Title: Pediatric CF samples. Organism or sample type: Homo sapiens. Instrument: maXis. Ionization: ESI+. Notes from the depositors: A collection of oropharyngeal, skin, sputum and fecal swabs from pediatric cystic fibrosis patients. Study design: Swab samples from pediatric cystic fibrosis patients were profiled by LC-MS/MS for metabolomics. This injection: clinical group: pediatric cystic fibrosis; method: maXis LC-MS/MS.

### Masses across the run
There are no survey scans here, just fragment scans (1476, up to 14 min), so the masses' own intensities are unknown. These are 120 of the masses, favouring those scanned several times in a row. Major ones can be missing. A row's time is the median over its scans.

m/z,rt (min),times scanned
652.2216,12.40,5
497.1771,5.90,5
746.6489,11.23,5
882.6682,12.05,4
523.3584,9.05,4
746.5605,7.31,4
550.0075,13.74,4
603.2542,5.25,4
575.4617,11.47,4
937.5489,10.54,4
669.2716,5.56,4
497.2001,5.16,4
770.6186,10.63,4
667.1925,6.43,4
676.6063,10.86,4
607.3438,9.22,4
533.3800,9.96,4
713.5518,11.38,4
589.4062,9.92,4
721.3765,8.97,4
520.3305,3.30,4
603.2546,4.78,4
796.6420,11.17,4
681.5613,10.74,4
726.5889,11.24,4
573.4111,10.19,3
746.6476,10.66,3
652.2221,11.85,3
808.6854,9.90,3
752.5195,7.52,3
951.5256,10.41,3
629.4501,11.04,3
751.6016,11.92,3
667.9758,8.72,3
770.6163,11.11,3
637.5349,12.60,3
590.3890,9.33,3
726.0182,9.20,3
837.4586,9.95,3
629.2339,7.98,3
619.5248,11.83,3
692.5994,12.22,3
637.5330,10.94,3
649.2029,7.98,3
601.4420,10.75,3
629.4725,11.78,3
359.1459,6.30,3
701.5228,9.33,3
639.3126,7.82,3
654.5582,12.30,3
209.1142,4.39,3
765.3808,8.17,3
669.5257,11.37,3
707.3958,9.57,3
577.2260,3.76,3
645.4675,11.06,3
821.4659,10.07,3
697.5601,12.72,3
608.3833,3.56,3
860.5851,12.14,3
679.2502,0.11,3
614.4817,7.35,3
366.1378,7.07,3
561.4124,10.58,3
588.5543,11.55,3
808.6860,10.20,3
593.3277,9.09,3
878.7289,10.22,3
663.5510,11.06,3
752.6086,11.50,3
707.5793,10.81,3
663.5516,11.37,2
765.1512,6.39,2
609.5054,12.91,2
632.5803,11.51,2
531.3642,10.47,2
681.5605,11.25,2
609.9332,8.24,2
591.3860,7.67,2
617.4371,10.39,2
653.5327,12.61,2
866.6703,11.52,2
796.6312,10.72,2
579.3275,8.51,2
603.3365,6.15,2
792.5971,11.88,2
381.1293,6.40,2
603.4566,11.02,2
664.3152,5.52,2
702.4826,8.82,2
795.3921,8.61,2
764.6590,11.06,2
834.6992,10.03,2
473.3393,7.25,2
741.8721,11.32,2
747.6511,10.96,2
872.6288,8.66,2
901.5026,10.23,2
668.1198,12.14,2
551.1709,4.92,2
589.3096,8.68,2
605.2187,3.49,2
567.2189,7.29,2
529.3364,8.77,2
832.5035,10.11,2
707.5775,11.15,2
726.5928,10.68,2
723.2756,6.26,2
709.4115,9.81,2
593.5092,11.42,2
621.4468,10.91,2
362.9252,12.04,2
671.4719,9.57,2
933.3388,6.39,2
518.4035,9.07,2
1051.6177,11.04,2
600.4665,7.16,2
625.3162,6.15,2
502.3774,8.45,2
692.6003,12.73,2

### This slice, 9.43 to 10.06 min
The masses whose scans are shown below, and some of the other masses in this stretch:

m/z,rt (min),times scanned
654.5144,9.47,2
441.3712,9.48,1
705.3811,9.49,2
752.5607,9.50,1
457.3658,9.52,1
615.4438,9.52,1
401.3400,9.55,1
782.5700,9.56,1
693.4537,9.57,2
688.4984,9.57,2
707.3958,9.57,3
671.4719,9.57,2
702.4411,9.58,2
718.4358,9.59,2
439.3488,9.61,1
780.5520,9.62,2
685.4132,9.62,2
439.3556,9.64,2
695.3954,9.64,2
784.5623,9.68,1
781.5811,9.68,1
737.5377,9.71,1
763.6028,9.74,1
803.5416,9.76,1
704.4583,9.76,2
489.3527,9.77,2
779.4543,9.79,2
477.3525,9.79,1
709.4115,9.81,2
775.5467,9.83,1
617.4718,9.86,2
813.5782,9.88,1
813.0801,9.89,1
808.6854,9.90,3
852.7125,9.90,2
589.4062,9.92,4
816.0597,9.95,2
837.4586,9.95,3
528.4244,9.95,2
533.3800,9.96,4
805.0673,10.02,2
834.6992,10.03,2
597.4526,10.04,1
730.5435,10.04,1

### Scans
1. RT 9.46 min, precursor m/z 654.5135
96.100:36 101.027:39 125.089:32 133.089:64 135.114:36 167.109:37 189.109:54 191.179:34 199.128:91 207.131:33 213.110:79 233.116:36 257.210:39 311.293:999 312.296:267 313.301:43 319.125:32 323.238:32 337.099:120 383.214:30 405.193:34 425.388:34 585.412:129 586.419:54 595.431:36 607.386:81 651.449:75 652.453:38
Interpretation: Ion C34H72NO10+, likely [M+NH4]+ of C34H68O10; structure open. Estimated probability 0.74.
Peak assignments: 311.293 C20H39O2+
Ranked candidates for C34H68O10 [M+NH4]+: CCCCCCCCCCCCCCCCCC(=O)OCCOCCOCCOCCOCCOCCOCCOCCO 38% | CC(C)CCCCCCCCCCCCCCC(=O)OCCOCCOCCOCCOCCOCCOCCOCCO 4% | something else 58%

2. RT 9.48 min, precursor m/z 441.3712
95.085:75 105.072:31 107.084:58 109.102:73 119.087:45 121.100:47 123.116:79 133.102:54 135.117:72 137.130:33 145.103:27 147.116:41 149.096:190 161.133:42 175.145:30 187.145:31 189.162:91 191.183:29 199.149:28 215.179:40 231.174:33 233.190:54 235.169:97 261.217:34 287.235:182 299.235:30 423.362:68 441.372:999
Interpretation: [M+H]+ of C30H48O2; best candidate, uncertain: 11-oxo-alpha-amyrin, CC1CCC2(C)CCC3(C)C(=CC(=O)C4C5(C)CCC(O)C(C)(C)C5CCC43C)C2C1C. Estimated probability 0.70. Likely class: Prenol lipids.
Peak assignments: 95.085 C7H11+ | 107.084 C8H11+ | 121.100 C9H13+ | 123.116 C9H15+ | 133.102 C10H13+ | 135.117 C10H15+ | 147.116 C11H15+ | 149.096 C10H13O+ | 161.133 C12H17+ | 215.179 C16H23+ | 231.174 C16H23O+ | 233.190 C16H25O+ | 235.169 C15H23O2+ | 287.235 C20H31O+ | 299.235 C21H31O+ | 423.362 C30H47O+ (H2O lost) | 441.372 C30H49O2+ (precursor)
Ranked candidates for C30H48O2 [M+H]+: 11-oxo-alpha-amyrin, CC1CCC2(C)CCC3(C)C(=CC(=O)C4C5(C)CCC(O)C(C)(C)C5CCC43C)C2C1C 70% | 11-oxo-beta-amyrin, CC1(C)CCC2(C)CCC3(C)C(=CC(=O)C4C5(C)CCC(O)C(C)(C)C5CCC43C)C2C1 16% | something else 14%

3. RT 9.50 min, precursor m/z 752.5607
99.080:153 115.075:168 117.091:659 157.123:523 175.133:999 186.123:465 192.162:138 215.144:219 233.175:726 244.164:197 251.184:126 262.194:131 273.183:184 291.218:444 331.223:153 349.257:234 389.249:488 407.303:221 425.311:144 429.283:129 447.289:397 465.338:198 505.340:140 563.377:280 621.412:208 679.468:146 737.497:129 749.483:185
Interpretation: Tentative composition C43H79NO7P+. A better scan would help confirm this. Estimated probability 0.62.
Peak assignments: 99.080 C6H11O+ | 115.075 C6H11O2+ | 117.091 C6H13O2+ | 157.123 C9H17O2+ | 175.133 C9H19O3+ | 233.175 C12H25O4+ | 273.183 C18H25O2+ | 291.218 C18H29NO2+• | 407.303 C24H41NO4+• | 447.289 C26H42NO3P+• | 505.340 C30H50O4P+ | 621.412 C35H60NO6P+• | 679.468 C39H68O7P+ (C4H11N lost)

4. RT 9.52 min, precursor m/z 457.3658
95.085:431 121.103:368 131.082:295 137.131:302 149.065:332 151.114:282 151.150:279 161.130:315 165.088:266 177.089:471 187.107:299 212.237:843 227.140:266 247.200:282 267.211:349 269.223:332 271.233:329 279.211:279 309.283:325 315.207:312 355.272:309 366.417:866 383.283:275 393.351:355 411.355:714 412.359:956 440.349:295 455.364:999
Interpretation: The ion is C30H49O3+. Much of the strong signal is not assigned to this ion.

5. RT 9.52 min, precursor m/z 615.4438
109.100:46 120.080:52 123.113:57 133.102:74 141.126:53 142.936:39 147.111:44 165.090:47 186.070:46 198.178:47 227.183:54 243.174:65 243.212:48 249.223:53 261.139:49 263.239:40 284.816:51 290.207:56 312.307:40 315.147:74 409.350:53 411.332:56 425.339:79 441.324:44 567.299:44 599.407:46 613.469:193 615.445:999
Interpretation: Fragments with one fitting formula: 120.080 C8H10N+, 109.100 C8H13+. Commonly read as 120.080 (phenylalanine immonium), though other structures fit. Formula: undetermined. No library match.

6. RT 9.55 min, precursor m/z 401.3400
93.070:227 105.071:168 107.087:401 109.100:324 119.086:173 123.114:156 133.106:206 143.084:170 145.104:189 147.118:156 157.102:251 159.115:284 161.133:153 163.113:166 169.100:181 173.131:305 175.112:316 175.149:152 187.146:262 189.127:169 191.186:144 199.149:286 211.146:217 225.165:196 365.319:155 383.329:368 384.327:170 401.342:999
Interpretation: The ion is C27H45O2+.

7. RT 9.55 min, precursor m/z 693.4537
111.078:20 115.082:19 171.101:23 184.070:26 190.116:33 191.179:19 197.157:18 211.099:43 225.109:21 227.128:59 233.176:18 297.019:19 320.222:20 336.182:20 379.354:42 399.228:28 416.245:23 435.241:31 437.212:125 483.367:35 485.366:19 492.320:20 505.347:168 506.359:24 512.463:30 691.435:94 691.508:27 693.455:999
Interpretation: Tentative composition C37H66NaO10+.
Peak assignments: 111.078 C5H12NaO+ | 171.101 C9H15O3+ | 191.179 C14H23+ | 225.109 C10H18NaO4+ | 227.128 C12H19O4+ | 379.354 C23H48NaO2+ | 437.212 C21H34NaO8+ | 483.367 C28H51O6+ | 505.347 C28H50NaO6+ | 506.359 C30H50O6+• | 693.455 C37H66NaO10+ (precursor)

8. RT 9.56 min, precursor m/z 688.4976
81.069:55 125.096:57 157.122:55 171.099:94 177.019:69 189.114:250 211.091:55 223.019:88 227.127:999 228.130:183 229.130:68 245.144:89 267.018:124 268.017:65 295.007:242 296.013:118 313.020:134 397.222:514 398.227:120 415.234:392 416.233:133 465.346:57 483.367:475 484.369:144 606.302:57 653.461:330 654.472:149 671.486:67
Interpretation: The ion is C37H70NO10+.

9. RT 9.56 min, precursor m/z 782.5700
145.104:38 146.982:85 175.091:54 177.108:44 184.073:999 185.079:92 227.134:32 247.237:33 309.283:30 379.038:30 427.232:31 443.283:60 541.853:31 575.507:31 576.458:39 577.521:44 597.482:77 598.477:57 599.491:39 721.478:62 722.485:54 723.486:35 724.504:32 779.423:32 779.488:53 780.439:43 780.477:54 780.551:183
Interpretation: Ion C44H81NO8P+, likely [M+H]+ of C44H80NO8P; structure open. Estimated probability 0.83. Likely class: Glycerophospholipids. A better scan would help confirm this.
Peak assignments: 184.073 C5H15NO4P+ | 597.482 C32H70O7P+ | 598.477 C31H69NO7P+

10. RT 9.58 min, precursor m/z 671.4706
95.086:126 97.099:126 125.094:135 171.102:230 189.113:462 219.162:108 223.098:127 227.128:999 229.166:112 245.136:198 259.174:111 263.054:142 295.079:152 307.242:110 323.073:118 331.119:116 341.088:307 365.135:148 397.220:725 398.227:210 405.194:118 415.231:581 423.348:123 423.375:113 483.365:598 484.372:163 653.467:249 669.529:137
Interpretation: Tentative composition C37H67O10+.
Peak assignments: 95.086 C7H11+ | 171.102 C9H15O3+ | 227.128 C12H19O4+ | 263.054 C13H11O6+ | 295.079 C14H15O7+ | 307.242 C23H31+ | 397.220 C21H33O7+ | 398.227 C21H34O7+• | 415.231 C21H35O8+ | 483.365 C28H51O6+

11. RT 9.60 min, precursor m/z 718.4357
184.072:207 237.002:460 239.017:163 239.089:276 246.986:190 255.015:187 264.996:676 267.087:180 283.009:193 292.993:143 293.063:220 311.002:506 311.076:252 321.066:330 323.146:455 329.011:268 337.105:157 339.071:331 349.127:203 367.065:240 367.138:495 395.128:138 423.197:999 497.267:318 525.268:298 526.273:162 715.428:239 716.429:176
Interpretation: Formula: undetermined. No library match.

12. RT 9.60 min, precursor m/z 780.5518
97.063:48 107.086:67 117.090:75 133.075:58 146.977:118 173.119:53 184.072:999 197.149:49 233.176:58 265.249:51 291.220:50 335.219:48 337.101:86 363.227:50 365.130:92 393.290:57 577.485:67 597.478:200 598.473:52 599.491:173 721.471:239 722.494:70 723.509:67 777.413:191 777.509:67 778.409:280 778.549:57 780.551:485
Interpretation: Likely the lipid PC 36:5 (C44H78NO8P, [M+H]+). Estimated probability 0.83.
Peak assignments: 117.090 C6H13O2+ | 184.072 C5H15NO4P+ | 363.227 C18H36O5P+ | 780.551 C44H79NO8P+ (precursor)

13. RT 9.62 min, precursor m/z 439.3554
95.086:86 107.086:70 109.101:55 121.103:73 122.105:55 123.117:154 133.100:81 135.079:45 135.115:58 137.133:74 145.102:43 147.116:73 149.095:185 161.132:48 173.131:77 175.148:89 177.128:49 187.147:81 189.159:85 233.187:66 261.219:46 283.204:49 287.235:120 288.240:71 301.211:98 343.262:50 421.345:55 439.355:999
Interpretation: The ion is C30H47O2+. Estimated probability 0.99. Likely class: Prenol lipids.
Peak assignments: 95.086 C7H11+ | 107.086 C8H11+ | 109.101 C8H13+ | 123.117 C9H15+ | 133.100 C10H13+ | 137.133 C10H17+ | 147.116 C11H15+ | 161.132 C12H17+ | 173.131 C13H17+ | 175.148 C13H19+ | 177.128 C12H17O+ | 187.147 C14H19+ | 283.204 C20H27O+ | 287.235 C20H31O+ | 343.262 C23H35O2+ (C7H12 lost) | 421.345 C30H45O+ (H2O lost) | 439.355 C30H47O2+ (precursor)

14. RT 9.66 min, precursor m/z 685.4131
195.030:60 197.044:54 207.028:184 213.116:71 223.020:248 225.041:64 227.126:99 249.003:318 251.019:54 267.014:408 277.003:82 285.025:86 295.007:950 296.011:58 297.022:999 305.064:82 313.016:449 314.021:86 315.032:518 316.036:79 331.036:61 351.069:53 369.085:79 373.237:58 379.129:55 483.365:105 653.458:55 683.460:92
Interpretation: Tentative composition C36H61O12+. Estimated probability 0.56.
Peak assignments: 197.044 C9H9O5+ | 207.028 C10H7O5+ | 251.019 C11H7O7+ | 267.014 C11H7O8+ | 295.007 C12H7O9+ | 297.022 C12H9O9+ | 305.064 C15H13O7+ | 315.032 C12H11O10+ | 351.069 C16H15O9+ | 373.237 C23H33O4+ | 483.365 C28H51O6+

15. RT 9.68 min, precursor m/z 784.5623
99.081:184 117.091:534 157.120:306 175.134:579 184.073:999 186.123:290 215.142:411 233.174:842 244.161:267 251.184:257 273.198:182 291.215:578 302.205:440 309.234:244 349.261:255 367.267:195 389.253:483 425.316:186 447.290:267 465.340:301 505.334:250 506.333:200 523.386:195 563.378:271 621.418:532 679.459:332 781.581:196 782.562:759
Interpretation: Fragments with one fitting formula: 117.091 C6H13O2+. Formula: undetermined. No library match.

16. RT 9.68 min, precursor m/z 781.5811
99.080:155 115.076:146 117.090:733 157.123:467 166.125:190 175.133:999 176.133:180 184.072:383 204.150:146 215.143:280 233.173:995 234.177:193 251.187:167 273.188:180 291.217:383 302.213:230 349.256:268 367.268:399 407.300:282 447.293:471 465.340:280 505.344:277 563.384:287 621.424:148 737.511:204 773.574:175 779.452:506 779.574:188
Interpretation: Fragments with one fitting formula: 115.076 C6H11O2+, 99.080 C6H11O+. Formula: undetermined. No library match.

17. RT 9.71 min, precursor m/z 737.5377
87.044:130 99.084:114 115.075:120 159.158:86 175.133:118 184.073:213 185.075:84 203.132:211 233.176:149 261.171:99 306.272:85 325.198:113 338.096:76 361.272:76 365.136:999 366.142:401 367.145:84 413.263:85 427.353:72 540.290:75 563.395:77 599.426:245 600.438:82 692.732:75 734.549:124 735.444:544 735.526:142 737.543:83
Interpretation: Fragments with one fitting formula: 87.044 C4H7O2+. Formula: undetermined. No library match.

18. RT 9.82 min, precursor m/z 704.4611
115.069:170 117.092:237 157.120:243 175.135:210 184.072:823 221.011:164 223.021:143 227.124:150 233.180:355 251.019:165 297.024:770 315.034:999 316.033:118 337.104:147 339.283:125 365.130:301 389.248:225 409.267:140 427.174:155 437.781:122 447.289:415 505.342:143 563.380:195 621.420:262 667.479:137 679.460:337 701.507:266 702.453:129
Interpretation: ether phosphatidylcholine; PC O-32:8; C40H66NO7P; [M+H]+.
Peak assignments: 175.135 C12H17N+• | 184.072 C5H15NO4P+ | 427.174 C20H30NO7P+• | 447.289 C26H42NO3P+• | 505.342 C30H50O4P+

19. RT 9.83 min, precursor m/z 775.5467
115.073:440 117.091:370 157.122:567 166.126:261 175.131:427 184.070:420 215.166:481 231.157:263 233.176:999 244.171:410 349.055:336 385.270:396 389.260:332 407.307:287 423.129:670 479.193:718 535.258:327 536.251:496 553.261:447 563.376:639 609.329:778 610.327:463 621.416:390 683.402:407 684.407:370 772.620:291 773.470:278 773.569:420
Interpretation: Fragments with one fitting formula: 117.091 C6H13O2+. Formula: undetermined. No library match.

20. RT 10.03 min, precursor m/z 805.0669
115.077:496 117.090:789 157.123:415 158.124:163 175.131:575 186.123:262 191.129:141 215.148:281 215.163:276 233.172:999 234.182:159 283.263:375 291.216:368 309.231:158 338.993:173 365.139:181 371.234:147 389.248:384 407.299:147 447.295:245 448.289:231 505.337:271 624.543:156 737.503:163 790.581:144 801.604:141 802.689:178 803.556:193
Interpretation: Fragments with one fitting formula: 157.123 C9H17O2+. Formula: undetermined. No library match.

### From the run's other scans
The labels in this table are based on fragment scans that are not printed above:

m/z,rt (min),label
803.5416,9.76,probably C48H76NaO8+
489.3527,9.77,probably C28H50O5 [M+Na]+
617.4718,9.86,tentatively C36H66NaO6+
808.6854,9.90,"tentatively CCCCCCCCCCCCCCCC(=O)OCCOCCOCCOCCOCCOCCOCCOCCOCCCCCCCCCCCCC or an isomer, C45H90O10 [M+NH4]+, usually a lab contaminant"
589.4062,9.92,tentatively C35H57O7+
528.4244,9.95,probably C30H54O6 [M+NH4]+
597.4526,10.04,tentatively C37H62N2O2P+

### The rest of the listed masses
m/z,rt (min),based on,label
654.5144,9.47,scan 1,probably C34H68O10 [M+NH4]+
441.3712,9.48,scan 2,"tentatively 11-oxo-alpha-amyrin, C30H48O2 [M+H]+"
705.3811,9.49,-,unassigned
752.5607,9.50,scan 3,tentatively C43H79NO7P+
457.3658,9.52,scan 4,probably C30H49O3+ (the spectrum may be mixed)
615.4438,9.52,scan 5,unassigned
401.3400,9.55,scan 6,probably C27H45O2+
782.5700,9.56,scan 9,probably C44H80NO8P [M+H]+
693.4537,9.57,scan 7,tentatively C37H66NaO10+
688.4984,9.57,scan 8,probably C37H70NO10+
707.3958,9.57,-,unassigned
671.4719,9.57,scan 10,tentatively C37H67O10+
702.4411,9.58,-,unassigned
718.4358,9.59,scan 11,unassigned
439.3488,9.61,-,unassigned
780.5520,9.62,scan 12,"likely PC 36:5, C44H78NO8P [M+H]+"
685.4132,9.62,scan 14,tentatively C36H61O12+
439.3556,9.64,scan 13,C30H47O2+
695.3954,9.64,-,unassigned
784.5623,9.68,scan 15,unassigned
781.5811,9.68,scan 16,unassigned
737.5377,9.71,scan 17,unassigned
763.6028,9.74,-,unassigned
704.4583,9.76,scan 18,"PC O-32:8, C40H66NO7P [M+H]+"
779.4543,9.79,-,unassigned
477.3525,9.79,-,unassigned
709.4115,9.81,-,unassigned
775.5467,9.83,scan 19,unassigned
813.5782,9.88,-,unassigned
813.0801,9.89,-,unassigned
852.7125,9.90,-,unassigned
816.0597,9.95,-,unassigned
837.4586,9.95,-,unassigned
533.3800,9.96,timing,probably [M+Na]+ of the molecule that gives 528.4244 (C30H54O6)
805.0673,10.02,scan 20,unassigned
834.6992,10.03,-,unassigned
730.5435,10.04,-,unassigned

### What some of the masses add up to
- At 9.95 min, 2 masses probably come from one molecule, C30H54O6: 528.4244 [M+NH4]+ and 533.3800 [M+Na]+.